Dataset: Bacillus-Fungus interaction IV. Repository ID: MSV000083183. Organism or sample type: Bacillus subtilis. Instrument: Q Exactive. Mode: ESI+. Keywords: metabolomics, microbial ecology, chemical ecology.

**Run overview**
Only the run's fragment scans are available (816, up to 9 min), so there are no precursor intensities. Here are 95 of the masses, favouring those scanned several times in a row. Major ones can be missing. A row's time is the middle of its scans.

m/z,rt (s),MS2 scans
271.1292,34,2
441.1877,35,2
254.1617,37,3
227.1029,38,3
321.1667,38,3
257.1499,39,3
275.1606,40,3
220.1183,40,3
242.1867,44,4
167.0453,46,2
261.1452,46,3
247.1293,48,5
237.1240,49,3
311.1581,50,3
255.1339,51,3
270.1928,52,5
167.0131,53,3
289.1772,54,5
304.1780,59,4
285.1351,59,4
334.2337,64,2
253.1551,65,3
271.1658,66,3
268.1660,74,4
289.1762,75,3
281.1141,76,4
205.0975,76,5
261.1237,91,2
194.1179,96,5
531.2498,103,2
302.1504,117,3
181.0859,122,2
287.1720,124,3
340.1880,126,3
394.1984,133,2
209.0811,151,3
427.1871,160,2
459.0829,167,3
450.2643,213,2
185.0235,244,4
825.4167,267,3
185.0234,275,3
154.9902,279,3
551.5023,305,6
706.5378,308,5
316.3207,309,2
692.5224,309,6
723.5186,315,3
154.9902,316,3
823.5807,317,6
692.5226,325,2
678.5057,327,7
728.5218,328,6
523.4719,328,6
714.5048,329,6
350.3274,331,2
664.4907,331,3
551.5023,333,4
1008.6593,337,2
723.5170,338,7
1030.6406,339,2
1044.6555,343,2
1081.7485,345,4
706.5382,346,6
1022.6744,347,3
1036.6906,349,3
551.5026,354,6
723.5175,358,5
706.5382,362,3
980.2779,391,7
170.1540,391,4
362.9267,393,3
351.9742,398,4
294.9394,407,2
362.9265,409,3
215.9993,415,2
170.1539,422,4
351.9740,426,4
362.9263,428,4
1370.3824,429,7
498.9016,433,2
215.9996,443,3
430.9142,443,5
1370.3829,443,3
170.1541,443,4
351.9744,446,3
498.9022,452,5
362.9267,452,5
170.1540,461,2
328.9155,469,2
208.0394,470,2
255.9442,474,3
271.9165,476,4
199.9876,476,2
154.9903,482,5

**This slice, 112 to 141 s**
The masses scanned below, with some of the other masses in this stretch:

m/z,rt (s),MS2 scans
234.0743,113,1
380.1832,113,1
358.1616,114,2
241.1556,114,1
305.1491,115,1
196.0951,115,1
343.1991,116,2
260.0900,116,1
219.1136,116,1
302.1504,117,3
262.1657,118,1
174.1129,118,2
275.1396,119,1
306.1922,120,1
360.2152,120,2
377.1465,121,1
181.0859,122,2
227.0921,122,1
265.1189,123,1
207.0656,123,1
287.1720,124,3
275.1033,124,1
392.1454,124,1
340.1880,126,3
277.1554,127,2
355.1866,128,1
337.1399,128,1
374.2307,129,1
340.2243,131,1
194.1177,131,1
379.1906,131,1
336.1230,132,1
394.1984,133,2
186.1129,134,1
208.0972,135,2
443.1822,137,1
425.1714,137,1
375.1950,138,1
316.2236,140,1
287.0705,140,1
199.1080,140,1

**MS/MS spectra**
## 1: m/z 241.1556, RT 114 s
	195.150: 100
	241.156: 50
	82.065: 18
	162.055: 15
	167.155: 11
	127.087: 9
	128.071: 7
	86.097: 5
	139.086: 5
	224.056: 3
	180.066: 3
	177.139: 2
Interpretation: Likely formula C12H20N2O3 ([M+H]+, ion C12H21N2O3+). Estimated probability 0.94. Likely class: Carboxylic acids and derivatives.
Peak assignments: 241.156 C12H21N2O3+ precursor; 195.150 C11H19N2O+ (CH2O2 lost); 167.155 C10H19N2+ (C2H2O3 lost); 139.086 C7H11N2O+; 128.071 C6H10NO2+; 127.087 C6H11N2O+; 86.097 C5H12N+; 82.065 C5H8N+
Chance of each structure for C12H20N2O3 [M+H]+: 13% CCC(C)C(NC(=O)C1=NCCCC1)C(=O)O (in silico); 5% CC(C)CC(NC(=O)C1=NCCCC1)C(=O)O (in silico); 3% CCC(C)C(NC(=O)C(C)=C1CNC1)C(=O)O; 79% something else

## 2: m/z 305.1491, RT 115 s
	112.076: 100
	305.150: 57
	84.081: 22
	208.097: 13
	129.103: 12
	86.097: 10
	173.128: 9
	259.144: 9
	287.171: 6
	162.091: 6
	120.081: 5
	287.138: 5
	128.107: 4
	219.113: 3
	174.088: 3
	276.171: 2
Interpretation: Likely formula C16H20N2O4 ([M+H]+, ion C16H21N2O4+). Estimated probability 0.91. Likely class: Carboxylic acids and derivatives.
Peak assignments: 305.150 C16H21N2O4+ precursor; 287.138 C16H19N2O3+ (H2O lost); 259.144 C15H19N2O2+ (CH2O2 lost); 208.097 C11H14NO3+ (C5H7NO lost); 173.128 C8H17N2O2+; 162.091 C10H12NO+; 129.103 C6H13N2O+; 120.081 C8H10N+; 112.076 C6H10NO+; 86.097 C5H12N+; 84.081 C5H10N+
Chance of each structure for C16H20N2O4 [M+H]+: 22% CC(=O)N1CCCC1C(=O)NC(Cc1ccccc1)C(=O)O; 4% CC(=O)NC(Cc1ccccc1)C(=O)N1CCCC1C(=O)O; 74% something else

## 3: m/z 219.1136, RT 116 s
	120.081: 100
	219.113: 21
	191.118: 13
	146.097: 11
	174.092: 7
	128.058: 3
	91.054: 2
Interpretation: Composition C12H15N2O2+; not identified further. Estimated probability 1.00. Likely class: Carboxylic acids and derivatives.
Peak assignments: 219.113 C12H15N2O2+ precursor; 191.118 C11H15N2O+ (CO lost); 174.092 C11H12NO+ (CH3NO lost); 146.097 C10H12N+ (C2H3NO2 lost); 120.081 C8H10N+ (C4H5NO2 lost)
Chance of each structure for C12H14N2O2 [M+H]+: 46% Cyclo(L-Phe-Ala), CC1NC(=O)C(Cc2ccccc2)NC1=O; 54% something else

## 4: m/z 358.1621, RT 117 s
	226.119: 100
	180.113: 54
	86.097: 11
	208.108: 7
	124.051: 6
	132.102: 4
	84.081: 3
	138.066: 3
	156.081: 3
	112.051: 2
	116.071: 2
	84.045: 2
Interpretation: Likely formula C15H23N3O7 ([M+H]+, ion C15H24N3O7+). Estimated probability 0.97.
Peak assignments: 226.119 C10H16N3O3+; 208.108 C10H14N3O2+; 180.113 C9H14N3O+; 124.051 C5H6N3O+; 86.097 C5H12N+

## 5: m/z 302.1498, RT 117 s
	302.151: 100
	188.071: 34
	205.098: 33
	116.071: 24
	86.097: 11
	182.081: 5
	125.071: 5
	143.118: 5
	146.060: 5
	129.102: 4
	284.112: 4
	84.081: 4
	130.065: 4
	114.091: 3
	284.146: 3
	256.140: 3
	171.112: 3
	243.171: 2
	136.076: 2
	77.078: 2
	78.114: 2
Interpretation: Likely formula C16H19N3O3 ([M+H]+, ion C16H20N3O3+). Estimated probability 0.97. Likely class: Carboxylic acids and derivatives.
Peak assignments: 302.151 C16H20N3O3+ precursor; 205.098 C11H13N2O2+ (C5H7NO lost); 188.071 C11H10NO2+; 182.081 C9H12NO3+; 171.112 C8H15N2O2+; 146.060 C9H8NO+; 143.118 C7H15N2O+; 136.076 C8H10NO+; 130.065 C9H8N+; 129.102 C6H13N2O+; 125.071 C6H9N2O+; 116.071 C5H10NO2+; 114.091 C6H12NO+; 86.097 C5H12N+; 84.081 C5H10N+
Chance of each structure for C16H19N3O3 [M+H]+: 40% prolyltryptophan, O=C(O)C(Cc1c[nH]c2ccccc12)NC(=O)C1CCCN1; 60% something else

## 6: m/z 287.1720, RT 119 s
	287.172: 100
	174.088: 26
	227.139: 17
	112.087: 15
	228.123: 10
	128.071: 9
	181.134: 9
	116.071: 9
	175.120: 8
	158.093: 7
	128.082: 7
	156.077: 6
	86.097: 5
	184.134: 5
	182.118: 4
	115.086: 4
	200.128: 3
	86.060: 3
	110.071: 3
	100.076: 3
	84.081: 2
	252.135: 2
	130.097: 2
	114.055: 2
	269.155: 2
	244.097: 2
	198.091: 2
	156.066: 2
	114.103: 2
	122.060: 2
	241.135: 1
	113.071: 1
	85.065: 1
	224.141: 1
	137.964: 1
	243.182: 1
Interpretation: Likely formula C12H22N4O4 ([M+H]+, ion C12H23N4O4+). Estimated probability 0.96. Likely class: Carboxylic acids and derivatives.
Peak assignments: 287.172 C12H23N4O4+ precursor; 252.135 C12H18N3O3+ (H2O + NH3 lost); 243.182 C11H23N4O2+ (CO2 lost); 228.123 C11H18NO4+ (CH5N3 lost); 227.139 C11H19N2O3+ (CH4N2O lost); 224.141 C11H18N3O2+ (CH5NO2 lost); 200.128 C10H18NO3+ (C2H5N3O lost); 184.134 C10H18NO2+; 182.118 C10H16NO2+; 181.134 C10H17N2O+; 175.120 C6H15N4O2+; 174.088 C6H12N3O3+; 158.093 C6H12N3O2+; 156.077 C6H10N3O2+; 156.066 C7H10NO3+; 130.097 C5H12N3O+; 128.082 C5H10N3O+; 128.071 C6H10NO2+; 122.060 C7H8NO+; 116.071 C5H10NO2+; 115.086 C5H11N2O+; 114.103 C5H12N3+; 114.055 C5H8NO2+; 113.071 C5H9N2O+; 112.087 C5H10N3+; 110.071 C5H8N3+; 100.076 C5H10NO+; 86.097 C5H12N+; 86.060 C4H8NO+; 85.065 C5H9O+; 84.081 C5H10N+

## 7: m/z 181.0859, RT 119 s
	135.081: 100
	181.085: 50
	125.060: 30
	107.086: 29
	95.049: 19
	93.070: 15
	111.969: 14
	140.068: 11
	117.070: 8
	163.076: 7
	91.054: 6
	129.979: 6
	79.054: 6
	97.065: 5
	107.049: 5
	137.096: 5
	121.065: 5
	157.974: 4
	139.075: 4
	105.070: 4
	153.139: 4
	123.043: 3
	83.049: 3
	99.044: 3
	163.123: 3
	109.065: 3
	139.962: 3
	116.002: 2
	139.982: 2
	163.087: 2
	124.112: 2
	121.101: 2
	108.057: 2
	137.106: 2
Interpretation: Composition C10H13O3+; not identified further. Estimated probability 0.99.
Peak assignments: 181.085 C10H13O3+ precursor; 163.076 C10H11O2+ (H2O lost); 137.096 C9H13O+ (CO2 lost); 135.081 C9H11O+ (CH2O2 lost); 125.060 C7H9O2+ (C3H4O lost); 121.065 C8H9O+ (C2H4O2 lost); 117.070 C9H9+ (CH2O2 + H2O lost); 107.086 C8H11+ (C2H2O3 lost); 107.049 C7H7O+ (C3H6O2 lost); 97.065 C6H9O+ (C4H4O2 lost); 95.049 C6H7O+ (C4H6O2 lost); 93.070 C7H9+ (C3H4O3 lost); 91.054 C7H7+ (C3H6O3 lost); 79.054 C6H7+

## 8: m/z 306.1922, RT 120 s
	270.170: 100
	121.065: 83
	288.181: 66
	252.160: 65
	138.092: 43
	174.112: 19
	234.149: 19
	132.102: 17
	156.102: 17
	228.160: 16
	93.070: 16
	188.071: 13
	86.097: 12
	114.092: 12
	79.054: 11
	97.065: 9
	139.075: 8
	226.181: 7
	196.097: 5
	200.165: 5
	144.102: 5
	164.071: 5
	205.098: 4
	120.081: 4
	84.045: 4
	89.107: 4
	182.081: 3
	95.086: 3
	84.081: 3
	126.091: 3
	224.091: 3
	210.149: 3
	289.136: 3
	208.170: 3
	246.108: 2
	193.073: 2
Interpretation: Likely formula C14H27NO6 ([M+H]+, ion C14H28NO6+). Estimated probability 0.81.
Peak assignments: 288.181 C14H26NO5+ (H2O lost); 270.170 C14H24NO4+ (2 H2O lost); 252.160 C14H22NO3+ (3 H2O lost); 234.149 C14H20NO2+; 228.160 C12H22NO3+ (C2H6O3 lost); 226.181 C13H24NO2+ (CH4O4 lost); 200.165 C11H22NO2+; 174.112 C8H16NO3+; 164.071 C9H10NO2+; 156.102 C8H14NO2+; 144.102 C7H14NO2+; 139.075 C8H11O2+; 138.092 C8H12NO+; 132.102 C6H14NO2+; 121.065 C8H9O+; 120.081 C8H10N+; 114.092 C6H12NO+; 97.065 C6H9O+; 93.070 C7H9+; 86.097 C5H12N+; 79.054 C6H7+

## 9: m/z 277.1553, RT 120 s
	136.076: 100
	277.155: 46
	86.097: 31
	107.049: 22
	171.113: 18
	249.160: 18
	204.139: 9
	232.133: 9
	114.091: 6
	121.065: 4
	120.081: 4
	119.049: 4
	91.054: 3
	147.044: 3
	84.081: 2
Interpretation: [M+H]+, C15H20N2O3, CC(C)CC1NC(=O)C(Cc2ccc(O)cc2)NC1=O, Cyclo(Tyr-Leu) [level 2] Regioisomers cannot be ruled out by MS2. Class: Carboxylic acids and derivatives.
Peak assignments: 277.155 C15H21N2O3+ precursor; 249.160 C14H21N2O2+ (CO lost); 232.133 C14H18NO2+ (CH3NO lost); 204.139 C13H18NO+ (C2H3NO2 lost); 171.113 C8H15N2O2+; 147.044 C9H7O2+; 136.076 C8H10NO+; 121.065 C8H9O+; 119.049 C8H7O+; 114.091 C6H12NO+; 107.049 C7H7O+; 91.054 C7H7+; 86.097 C5H12N+; 84.081 C5H10N+

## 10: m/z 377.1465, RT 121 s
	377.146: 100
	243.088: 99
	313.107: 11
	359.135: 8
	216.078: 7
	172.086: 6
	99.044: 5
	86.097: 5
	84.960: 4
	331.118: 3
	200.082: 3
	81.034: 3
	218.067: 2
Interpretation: Level 3: C17H20N4O6 | [M+H]+ | Riboflavin or isomer | Cc1cc2nc3c(O)nc(=O)nc-3n(CC(O)C(O)C(O)CO)c2cc1C. Belongs to Pteridines and derivatives.
Peak assignments: 377.146 C17H21N4O6+ precursor; 359.135 C17H19N4O5+ (H2O lost); 216.078 C11H10N3O2+; 200.082 C11H10N3O+; 172.086 C10H10N3+; 99.044 C5H7O2+; 81.034 C5H5O+

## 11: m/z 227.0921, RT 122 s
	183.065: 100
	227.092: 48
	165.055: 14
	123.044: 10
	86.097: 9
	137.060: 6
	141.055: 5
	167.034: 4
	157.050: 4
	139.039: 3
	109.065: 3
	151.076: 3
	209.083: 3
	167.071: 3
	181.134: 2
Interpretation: Likely formula C11H14O5 ([M+H]+, ion C11H15O5+). Estimated probability 0.97.
Peak assignments: 227.092 C11H15O5+ precursor; 183.065 C9H11O4+ (C2H4O lost); 167.034 C8H7O4+ (C3H8O lost); 165.055 C9H9O3+ (C2H6O2 lost); 141.055 C7H9O3+ (C4H6O2 lost); 137.060 C8H9O2+ (C3H6O3 lost); 123.044 C7H7O2+
Chance of each structure for C11H14O5 [M+H]+: 28% pyrenocine B, COc1cc(=O)oc(C)c1C(=O)CC(C)O; 9% Isochlamydosporol, COc1cc(=O)oc2c1C(O)OC(C)C2C; 63% something else

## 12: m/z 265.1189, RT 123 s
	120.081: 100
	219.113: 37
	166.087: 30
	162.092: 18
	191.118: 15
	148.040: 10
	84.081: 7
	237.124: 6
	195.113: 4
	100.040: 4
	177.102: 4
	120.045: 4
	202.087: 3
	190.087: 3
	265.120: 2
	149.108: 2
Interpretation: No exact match. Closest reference: N-acetylphenylalanine, CC(=O)NC(Cc1ccccc1)C(=O)O ([M+H]+ 208.0968), shifted by +57.0215 (+C2H3NO). Likely C13H16N2O4, observed as [M+H]+. The link is tentative.
Peak assignments: 265.120 C13H17N2O4+ precursor; 219.113 C12H15N2O2+ (CH2O2 lost); 190.087 C11H12NO2+ (C2H5NO2 lost); 177.102 C10H13N2O+ (C3H4O3 lost); 166.087 C9H12NO2+ (C4H5NO2 lost); 162.092 C10H12NO+; 120.081 C8H10N+; 120.045 C7H6NO+; 100.040 C4H6NO2+

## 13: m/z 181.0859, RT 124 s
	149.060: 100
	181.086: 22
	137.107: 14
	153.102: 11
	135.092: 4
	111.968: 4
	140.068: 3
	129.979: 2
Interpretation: Likely formula C10H12O3 ([M+H]+, ion C10H13O3+). Estimated probability 0.71.
Peak assignments: 181.086 C10H13O3+ precursor; 149.060 C9H9O2+ (CH4O lost)

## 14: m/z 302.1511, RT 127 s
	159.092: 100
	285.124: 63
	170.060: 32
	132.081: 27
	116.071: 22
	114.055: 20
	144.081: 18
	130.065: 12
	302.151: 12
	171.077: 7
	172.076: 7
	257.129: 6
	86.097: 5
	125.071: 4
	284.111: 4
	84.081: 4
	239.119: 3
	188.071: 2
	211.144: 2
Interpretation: Formula C16H19N3O3, ion [M+H]+. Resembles trp-pro (NC(Cc1c[nH]c2ccccc12)C(=O)N1CCCC1C(=O)O) but not peak for peak; possibly an isomer.
Peak assignments: 302.151 C16H20N3O3+ precursor; 285.124 C16H17N2O3+ (NH3 lost); 257.129 C15H17N2O2+ (CH3NO lost); 170.060 C11H8NO+; 159.092 C10H11N2+; 144.081 C10H10N+; 132.081 C9H10N+

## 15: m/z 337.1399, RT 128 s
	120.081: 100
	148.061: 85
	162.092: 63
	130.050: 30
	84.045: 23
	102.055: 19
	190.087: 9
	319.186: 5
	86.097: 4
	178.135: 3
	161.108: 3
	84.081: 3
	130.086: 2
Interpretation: [M+H]+ of C16H20N2O6; a weak lead is CC(=O)NC(Cc1ccccc1)C(=O)NC(CCC(=O)O)C(=O)O or something close to it. Estimated probability 0.50.
Peak assignments: 190.087 C11H12NO2+; 162.092 C10H12NO+; 148.061 C5H10NO4+; 130.050 C5H8NO3+; 120.081 C8H10N+; 102.055 C4H8NO2+; 84.045 C4H6NO+

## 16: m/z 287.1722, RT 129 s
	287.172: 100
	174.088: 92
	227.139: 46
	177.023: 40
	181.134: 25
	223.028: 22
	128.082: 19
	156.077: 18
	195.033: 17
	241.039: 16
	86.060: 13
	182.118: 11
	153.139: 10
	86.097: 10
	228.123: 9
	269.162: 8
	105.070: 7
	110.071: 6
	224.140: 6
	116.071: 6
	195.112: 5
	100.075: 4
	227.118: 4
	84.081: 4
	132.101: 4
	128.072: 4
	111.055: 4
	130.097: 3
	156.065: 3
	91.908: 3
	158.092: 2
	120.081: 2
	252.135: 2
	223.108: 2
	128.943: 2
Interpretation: Likely formula C12H22N4O4 ([M+H]+, ion C12H23N4O4+). Estimated probability 0.85. Likely class: Carboxylic acids and derivatives. This scan alone may not settle the call.
Peak assignments: 287.172 C12H23N4O4+ precursor; 269.162 C12H21N4O3+ (H2O lost); 228.123 C11H18NO4+ (CH5N3 lost); 227.139 C11H19N2O3+ (CH4N2O lost); 224.140 C11H18N3O2+ (CH5NO2 lost); 195.112 C10H15N2O2+ (C2H8N2O2 lost); 182.118 C10H16NO2+; 181.134 C10H17N2O+; 174.088 C6H12N3O3+; 156.077 C6H10N3O2+; 153.139 C9H17N2+; 132.101 C6H14NO2+; 128.082 C5H10N3O+; 128.072 C6H10NO2+; 116.071 C5H10NO2+; 110.071 C5H8N3+; 105.070 C8H9+; 100.075 C5H10NO+; 86.097 C5H12N+; 86.060 C4H8NO+; 84.081 C5H10N+

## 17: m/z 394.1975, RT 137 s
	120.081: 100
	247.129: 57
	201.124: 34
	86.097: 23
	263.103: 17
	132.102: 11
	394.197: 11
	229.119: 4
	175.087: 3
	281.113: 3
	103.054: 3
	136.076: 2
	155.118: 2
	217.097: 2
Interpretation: Likely formula C19H27N3O6 ([M+H]+, ion C19H28N3O6+). Estimated probability 0.96. Likely class: Polypeptides.
Peak assignments: 394.197 C19H28N3O6+ precursor; 263.103 C13H15N2O4+; 247.129 C10H19N2O5+; 201.124 C9H17N2O3+; 132.102 C6H14NO2+; 120.081 C8H10N+; 86.097 C5H12N+
Chance of each structure for C19H27N3O6 [M+H]+: 19% Phe-Asp-Ile, CCC(C)C(NC(=O)C(CC(=O)O)NC(=O)C(N)Cc1ccccc1)C(=O)O; 13% Phe-Asp-Leu, CC(C)CC(NC(=O)C(CC(=O)O)NC(=O)C(N)Cc1ccccc1)C(=O)O; 68% something else

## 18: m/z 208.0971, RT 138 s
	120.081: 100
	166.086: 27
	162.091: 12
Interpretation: Level 2: N-acetylphenylalanine | C11H13NO3 | [M+H]+ | CC(=O)NC(Cc1ccccc1)C(=O)O. (Organic acids and derivatives > Carboxylic acids and derivatives).
Peak assignments: 166.086 C9H12NO2+ (C2H2O lost); 162.091 C10H12NO+ (CH2O2 lost); 120.081 C8H10N+ phenylalanine immonium

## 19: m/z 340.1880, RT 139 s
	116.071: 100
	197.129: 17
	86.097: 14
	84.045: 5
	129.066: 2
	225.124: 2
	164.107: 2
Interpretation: [M+H]+ of C16H25N3O5; a weak lead is CCC(C)C(NC(=O)C1CCC(=O)N1)C(=O)N1CCCC1C(=O)O or something close to it. Estimated probability 0.59.
Peak assignments: 197.129 C10H17N2O2+; 116.071 C5H10NO2+; 86.097 C5H12N+; 84.045 C4H6NO+

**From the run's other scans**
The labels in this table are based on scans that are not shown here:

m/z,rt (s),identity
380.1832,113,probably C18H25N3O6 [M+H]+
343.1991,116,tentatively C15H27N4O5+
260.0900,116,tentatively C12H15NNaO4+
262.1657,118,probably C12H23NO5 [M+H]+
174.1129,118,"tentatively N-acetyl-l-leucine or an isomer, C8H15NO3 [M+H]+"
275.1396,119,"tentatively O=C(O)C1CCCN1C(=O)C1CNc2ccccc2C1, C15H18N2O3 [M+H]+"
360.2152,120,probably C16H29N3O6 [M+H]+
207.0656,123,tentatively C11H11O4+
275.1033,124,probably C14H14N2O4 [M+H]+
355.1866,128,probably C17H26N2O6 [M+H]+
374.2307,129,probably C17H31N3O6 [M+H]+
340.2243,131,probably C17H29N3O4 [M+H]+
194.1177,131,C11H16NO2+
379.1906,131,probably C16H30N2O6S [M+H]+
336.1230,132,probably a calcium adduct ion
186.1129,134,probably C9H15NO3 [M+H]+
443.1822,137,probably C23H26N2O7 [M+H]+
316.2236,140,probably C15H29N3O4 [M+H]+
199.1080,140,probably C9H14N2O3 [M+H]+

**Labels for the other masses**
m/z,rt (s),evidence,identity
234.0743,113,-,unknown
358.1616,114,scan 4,probably C15H23N3O7 [M+H]+
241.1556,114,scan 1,probably C12H20N2O3 [M+H]+
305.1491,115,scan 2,probably C16H20N2O4 [M+H]+
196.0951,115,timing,probably [M+Na]+ of the molecule that gives 174.1129 (tentatively N-acetyl-l-leucine or an isomer)
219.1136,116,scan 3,C12H15N2O2+
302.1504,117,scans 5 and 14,"tentatively trp-pro or an isomer, C16H19N3O3 [M+H]+"
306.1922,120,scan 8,probably C14H27NO6 [M+H]+
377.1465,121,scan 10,"tentatively Riboflavin or an isomer, C17H20N4O6 [M+H]+"
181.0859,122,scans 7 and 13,probably C10H12O3 [M+H]+
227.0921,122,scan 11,probably C11H14O5 [M+H]+
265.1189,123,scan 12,probably C13H16N2O4 [M+H]+
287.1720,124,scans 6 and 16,probably C12H22N4O4 [M+H]+
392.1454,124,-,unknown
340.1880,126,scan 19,"tentatively CCC(C)C(NC(=O)C1CCC(=O)N1)C(=O)N1CCCC1C(=O)O or an isomer, C16H25N3O5 [M+H]+"
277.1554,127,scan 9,"putatively Cyclo(Tyr-Leu) or an isomer, C15H20N2O3 [M+H]+"
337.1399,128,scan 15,"tentatively CC(=O)NC(Cc1ccccc1)C(=O)NC(CCC(=O)O)C(=O)O or an isomer, C16H20N2O6 [M+H]+"
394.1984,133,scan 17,probably C19H27N3O6 [M+H]+
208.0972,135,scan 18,"putatively N-acetylphenylalanine, C11H13NO3 [M+H]+"
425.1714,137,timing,probably [M+H-H2O]+ of the molecule that gives 443.1822 (C23H26N2O7)
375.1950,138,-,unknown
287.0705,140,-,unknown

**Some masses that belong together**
- At 118 s, 2 masses probably come from one molecule, tentatively N-acetyl-l-leucine or an isomer (C8H15NO3): 174.1129 [M+H]+ and 196.0951 [M+Na]+.
- At 137 s, 2 masses probably come from one molecule, C23H26N2O7: 443.1822 [M+H]+ and 425.1714 [M+H-H2O]+.